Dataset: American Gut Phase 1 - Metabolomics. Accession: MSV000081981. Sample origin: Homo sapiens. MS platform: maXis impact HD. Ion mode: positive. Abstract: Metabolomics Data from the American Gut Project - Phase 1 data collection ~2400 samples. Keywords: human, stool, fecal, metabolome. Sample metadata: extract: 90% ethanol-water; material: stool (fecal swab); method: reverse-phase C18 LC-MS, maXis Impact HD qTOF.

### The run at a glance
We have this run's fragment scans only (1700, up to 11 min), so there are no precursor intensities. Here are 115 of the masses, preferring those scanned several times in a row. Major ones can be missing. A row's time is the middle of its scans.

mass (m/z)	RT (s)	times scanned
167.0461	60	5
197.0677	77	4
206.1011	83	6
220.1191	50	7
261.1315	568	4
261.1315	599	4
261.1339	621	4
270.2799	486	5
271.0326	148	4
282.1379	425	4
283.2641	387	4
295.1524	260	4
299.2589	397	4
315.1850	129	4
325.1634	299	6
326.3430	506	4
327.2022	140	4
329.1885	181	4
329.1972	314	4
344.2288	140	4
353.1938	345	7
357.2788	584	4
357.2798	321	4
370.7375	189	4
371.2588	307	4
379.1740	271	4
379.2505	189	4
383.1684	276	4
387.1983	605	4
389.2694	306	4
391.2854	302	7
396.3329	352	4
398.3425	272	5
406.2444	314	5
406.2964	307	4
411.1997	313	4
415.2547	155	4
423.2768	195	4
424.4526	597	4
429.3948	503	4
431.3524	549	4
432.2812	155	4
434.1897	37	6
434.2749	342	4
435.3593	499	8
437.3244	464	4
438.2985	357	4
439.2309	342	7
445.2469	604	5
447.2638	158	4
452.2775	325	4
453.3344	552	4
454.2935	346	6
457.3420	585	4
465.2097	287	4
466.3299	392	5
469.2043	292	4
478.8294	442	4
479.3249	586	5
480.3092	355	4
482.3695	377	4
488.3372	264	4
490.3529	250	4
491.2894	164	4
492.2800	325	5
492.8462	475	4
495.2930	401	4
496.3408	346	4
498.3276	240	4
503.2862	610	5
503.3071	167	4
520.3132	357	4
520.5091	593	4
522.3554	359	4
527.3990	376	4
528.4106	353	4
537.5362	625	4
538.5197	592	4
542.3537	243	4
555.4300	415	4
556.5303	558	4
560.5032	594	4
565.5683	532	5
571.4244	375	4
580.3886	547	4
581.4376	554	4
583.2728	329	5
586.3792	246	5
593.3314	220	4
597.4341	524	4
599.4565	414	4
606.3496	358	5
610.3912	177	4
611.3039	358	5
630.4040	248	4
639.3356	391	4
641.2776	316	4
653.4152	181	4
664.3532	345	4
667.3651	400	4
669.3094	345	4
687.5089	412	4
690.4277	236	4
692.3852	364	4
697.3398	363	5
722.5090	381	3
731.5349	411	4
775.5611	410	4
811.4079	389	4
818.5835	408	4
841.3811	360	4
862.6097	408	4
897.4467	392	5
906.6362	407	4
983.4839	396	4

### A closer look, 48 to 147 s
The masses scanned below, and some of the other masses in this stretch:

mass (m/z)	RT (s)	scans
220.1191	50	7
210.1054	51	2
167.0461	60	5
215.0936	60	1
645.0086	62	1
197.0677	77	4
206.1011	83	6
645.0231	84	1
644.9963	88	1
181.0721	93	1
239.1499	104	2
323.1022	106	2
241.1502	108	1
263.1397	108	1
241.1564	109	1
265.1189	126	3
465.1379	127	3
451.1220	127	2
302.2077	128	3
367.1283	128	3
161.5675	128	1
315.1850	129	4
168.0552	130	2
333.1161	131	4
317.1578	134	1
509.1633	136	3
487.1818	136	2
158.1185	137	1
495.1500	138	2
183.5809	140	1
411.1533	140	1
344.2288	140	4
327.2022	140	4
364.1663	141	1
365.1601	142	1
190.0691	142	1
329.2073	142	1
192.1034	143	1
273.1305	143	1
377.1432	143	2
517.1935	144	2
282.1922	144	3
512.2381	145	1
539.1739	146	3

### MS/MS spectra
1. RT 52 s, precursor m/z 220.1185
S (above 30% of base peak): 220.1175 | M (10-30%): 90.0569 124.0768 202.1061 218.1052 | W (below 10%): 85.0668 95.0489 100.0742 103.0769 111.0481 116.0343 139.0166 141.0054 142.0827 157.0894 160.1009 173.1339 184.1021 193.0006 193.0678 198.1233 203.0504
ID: Ion formula C9H18NO5+; adduct and structure open.

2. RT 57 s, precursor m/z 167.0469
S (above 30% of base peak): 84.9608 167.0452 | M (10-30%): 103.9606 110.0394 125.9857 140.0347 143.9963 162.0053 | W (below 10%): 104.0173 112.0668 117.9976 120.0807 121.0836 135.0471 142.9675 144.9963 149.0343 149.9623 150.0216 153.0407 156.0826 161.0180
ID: Neutral losses: HCN to 140.0347. Fragments with one fitting formula: 140.0347 C6H6NO3+.

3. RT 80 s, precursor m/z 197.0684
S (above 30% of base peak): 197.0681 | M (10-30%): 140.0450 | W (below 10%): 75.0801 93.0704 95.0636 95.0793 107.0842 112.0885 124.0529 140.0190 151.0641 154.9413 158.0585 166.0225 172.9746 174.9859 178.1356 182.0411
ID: Fragments with one fitting formula: 93.0704 C7H9+, 75.0801 C4H11O+.

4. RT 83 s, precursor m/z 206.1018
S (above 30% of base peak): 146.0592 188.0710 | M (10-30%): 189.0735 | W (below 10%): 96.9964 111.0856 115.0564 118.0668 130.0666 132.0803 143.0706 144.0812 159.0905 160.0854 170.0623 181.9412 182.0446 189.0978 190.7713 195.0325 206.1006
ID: Fragments with one fitting formula: 144.0812 C10H10N+.

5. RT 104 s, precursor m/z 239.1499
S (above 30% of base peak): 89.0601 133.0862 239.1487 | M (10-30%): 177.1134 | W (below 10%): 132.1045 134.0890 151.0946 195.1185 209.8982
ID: [M+H]+ of C10H22O6, probably pentaethylene glycol, OCCOCCOCCOCCOCCO. (p = 0.82). Class: Organooxygen compounds. A better scan would help confirm this.
Possible structures for C10H22O6 [M+H]+ (probability):
pentaethylene glycol, OCCOCCOCCOCCOCCO: 0.82
none of these: 0.18
Peak formulas, by exact mass:
239.1487 C10H23O6+ (precursor)
89.0601 C4H9O2+ loss of C6H14O4

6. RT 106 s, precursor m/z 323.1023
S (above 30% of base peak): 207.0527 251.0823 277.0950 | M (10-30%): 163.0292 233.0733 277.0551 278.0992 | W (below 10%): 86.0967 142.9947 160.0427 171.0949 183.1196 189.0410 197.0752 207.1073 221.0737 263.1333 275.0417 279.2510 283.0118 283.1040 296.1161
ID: Best ion formula, uncertain: C18H15N2O4+. A better scan would help confirm this. (p = 0.73).
Peak formulas, by exact mass:
277.0950 C17H13N2O2+ loss of CH2O2
251.0823 C15H11N2O2+ loss of C3H4O2
207.0527 C10H9NO4+•

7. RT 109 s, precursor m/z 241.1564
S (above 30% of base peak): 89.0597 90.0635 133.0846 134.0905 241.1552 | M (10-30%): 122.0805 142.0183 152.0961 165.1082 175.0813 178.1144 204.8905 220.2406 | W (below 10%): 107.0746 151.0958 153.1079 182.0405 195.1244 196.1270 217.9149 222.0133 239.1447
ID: Fragments with one fitting formula: 122.0805 C4H12NO3+, 89.0597 C4H9O2+.

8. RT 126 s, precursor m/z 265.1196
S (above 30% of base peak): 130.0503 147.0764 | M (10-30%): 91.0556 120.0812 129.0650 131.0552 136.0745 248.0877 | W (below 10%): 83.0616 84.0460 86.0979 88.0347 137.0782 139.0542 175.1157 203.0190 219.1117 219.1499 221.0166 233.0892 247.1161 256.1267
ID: [M+H]+ of C13H16N2O4; best candidate, uncertain: Phenylacetylglutamine, NC(=O)CCC(NC(=O)Cc1ccccc1)C(=O)O. A better scan would help confirm this. (p = 0.51).
Possible structures for C13H16N2O4 [M+H]+ (probability):
Phenylacetylglutamine, NC(=O)CCC(NC(=O)Cc1ccccc1)C(=O)O: 0.51
none of these: 0.49
Peak formulas, by exact mass:
219.1117 C12H15N2O2+ loss of CH2O2
147.0764 C5H11N2O3+ loss of C8H6O
139.0542 C11H7+
136.0745 C8H10NO+ loss of C5H7NO3
130.0503 C5H8NO3+ loss of C8H9NO
129.0650 C5H9N2O2+ loss of C8H8O2
120.0812 C8H10N+ loss of C5H7NO4

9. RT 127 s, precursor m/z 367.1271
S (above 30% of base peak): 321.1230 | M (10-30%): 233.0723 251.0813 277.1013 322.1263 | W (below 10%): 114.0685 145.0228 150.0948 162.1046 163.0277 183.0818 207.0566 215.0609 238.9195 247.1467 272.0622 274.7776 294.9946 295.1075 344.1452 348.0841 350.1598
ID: Best ion formula, uncertain: C18H18F3N2O3+. A better scan would help confirm this.

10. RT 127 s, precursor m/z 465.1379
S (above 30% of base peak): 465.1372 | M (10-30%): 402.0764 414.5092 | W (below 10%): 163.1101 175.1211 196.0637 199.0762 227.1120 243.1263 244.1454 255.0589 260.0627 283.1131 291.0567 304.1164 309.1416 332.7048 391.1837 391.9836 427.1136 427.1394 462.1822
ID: Best ion formula, uncertain: C20H26NaO11+. A better scan would help confirm this.

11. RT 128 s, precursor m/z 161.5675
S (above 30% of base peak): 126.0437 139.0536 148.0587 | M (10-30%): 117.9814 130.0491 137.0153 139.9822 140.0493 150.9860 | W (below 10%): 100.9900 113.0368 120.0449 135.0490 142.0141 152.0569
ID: No confident match or formula.

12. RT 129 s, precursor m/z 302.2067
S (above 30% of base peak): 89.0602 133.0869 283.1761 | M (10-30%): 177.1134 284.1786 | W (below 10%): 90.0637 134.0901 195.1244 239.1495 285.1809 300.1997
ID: Likely magnesium adduct ion: MgC16H31O2Na+. (p = 0.53)

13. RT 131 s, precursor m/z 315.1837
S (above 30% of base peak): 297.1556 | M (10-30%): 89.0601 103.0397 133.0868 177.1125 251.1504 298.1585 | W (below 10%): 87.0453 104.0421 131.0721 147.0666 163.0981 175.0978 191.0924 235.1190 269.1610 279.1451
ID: Likely magnesium adduct ion: MgC15H31O3S+. (p = 0.50)

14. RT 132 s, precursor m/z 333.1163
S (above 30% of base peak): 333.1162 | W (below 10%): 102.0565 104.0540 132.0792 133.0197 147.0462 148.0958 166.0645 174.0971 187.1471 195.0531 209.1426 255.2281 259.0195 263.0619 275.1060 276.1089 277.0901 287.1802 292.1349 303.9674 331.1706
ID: Best ion formula, uncertain: C12H22NaO9+. A better scan would help confirm this.

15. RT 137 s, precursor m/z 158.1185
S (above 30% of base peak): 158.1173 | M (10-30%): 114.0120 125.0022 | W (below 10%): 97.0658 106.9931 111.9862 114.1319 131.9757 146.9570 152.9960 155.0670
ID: Ion formula C8H16NO2+; adduct and structure open. A better scan would help confirm this.

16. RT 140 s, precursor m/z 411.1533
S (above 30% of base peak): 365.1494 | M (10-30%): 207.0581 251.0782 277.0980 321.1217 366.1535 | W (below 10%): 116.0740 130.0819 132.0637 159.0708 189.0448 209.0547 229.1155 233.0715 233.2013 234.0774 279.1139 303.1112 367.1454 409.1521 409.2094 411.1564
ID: Likely formula C22H22N2O6 ([M+H]+, ion C22H23N2O6+). A better scan would help confirm this. (p = 0.72).
Possible structures for C22H22N2O6 [M+H]+ (probability):
COc1cccc(C2NC(C)(C(=O)O)C3C(=O)N(Cc4ccccc4)C(=O)C23)c1O: 0.14
COc1cccc(C2NC(Cc3ccccc3)(C(=O)O)C3C(=O)N(C)C(=O)C23)c1O: 0.14
CCC1(C(=O)O)NC(c2cccc(OC)c2O)C2C(=O)N(c3ccccc3)C(=O)C21: 0.10
none of these: 0.62
Peak formulas, by exact mass:
365.1494 C21H21N2O4+ loss of CH2O2
321.1217 C19H17N2O3+ loss of C3H6O3
303.1112 C19H15N2O2+ loss of C3H8O4
279.1139 C17H15N2O2+ loss of C5H8O4
277.0980 C17H13N2O2+ loss of C5H10O4
251.0782 C12H13NO5+•
233.0715 C15H9N2O+ loss of C7H14O5
209.0547 C9H9N2O4+

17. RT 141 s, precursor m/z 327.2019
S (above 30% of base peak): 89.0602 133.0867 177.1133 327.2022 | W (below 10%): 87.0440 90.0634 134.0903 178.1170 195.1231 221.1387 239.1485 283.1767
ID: Best ion formula, uncertain: C14H31O8+. A better scan would help confirm this.

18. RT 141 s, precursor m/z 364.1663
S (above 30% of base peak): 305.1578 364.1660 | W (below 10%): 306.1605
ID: Best ion formula, uncertain: C21H22N3O3+. A better scan would help confirm this.

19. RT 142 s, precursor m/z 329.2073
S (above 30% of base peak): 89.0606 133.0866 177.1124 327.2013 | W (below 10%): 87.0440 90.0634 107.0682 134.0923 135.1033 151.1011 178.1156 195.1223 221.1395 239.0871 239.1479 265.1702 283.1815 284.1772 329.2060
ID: Fragments with one fitting formula: 87.0440 C4H7O2+.

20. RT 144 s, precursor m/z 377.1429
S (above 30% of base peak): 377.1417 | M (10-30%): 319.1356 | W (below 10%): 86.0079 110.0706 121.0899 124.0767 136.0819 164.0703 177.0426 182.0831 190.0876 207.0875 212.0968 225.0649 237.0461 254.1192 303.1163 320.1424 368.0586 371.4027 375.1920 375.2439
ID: Best ion formula, uncertain: C14H26NaO10+. A better scan would help confirm this.

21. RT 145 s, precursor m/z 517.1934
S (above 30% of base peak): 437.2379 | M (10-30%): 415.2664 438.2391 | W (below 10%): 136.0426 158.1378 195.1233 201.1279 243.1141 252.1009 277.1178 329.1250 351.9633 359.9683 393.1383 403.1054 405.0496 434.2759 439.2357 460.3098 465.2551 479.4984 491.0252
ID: Best ion formula, uncertain: C18H38NaO13S+. Another ion of the same compound would help confirm this.

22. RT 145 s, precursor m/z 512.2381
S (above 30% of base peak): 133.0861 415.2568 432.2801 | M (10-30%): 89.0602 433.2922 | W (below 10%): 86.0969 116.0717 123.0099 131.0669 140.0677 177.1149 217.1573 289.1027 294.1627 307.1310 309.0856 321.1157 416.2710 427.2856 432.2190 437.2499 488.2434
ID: Best ion formula, uncertain: C18H42NO13S+. A better scan would help confirm this.

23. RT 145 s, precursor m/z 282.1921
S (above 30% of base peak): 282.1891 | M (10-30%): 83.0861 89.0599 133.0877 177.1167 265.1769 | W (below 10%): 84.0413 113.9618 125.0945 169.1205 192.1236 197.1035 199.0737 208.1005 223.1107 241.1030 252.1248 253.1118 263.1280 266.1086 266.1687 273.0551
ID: Best ion formula, uncertain: C12H28NO6+. A better scan would help confirm this.

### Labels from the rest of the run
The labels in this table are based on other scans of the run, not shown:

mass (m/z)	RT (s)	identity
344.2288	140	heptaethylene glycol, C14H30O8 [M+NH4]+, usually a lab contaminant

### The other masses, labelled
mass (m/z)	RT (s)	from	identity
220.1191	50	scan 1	probably C9H18NO5+
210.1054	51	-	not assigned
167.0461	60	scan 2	not assigned
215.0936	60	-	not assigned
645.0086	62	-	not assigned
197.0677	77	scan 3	not assigned
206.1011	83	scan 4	not assigned
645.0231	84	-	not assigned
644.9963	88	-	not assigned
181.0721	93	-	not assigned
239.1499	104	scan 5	likely pentaethylene glycol, C10H22O6 [M+H]+, usually a lab contaminant
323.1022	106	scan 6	tentatively C18H15N2O4+
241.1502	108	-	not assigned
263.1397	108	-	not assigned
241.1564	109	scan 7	not assigned
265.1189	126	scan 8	tentatively Phenylacetylglutamine, C13H16N2O4 [M+H]+
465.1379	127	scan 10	tentatively C20H26NaO11+
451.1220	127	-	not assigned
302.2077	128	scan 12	probably a magnesium adduct ion
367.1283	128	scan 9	tentatively C18H18F3N2O3+
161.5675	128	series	probably a PEG-type polymer or detergent, one of a series with steps of C2H4O
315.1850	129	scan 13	probably a magnesium adduct ion
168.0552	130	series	probably a PEG-type polymer or detergent, one of a series with steps of C2H4O
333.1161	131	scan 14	tentatively C12H22NaO9+
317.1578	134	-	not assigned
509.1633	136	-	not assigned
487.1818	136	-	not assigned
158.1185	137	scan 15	probably C8H16NO2+
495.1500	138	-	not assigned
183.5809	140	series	probably a PEG-type polymer or detergent, one of a series with steps of C2H4O
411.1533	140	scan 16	probably C22H22N2O6 [M+H]+
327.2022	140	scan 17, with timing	probably [M+H]+ of the molecule that gives 344.2288 (heptaethylene glycol), usually a lab contaminant
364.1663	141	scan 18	tentatively C21H22N3O3+
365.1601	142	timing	probably [M+K]+ of the molecule that gives 344.2288 (heptaethylene glycol), usually a lab contaminant
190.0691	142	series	probably a PEG-type polymer or detergent, one of a series with steps of C2H4O
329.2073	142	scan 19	not assigned
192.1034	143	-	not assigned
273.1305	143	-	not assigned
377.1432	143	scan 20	tentatively C14H26NaO10+
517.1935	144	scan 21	tentatively C18H38NaO13S+
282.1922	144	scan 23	tentatively C12H28NO6+
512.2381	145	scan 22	tentatively C18H42NO13S+
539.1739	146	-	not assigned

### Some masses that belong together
- At 140 s, 3 masses probably come from one molecule, heptaethylene glycol (C14H30O8), usually a lab contaminant: 344.2288 [M+NH4]+, 327.2022 [M+H]+ and 365.1601 [M+K]+.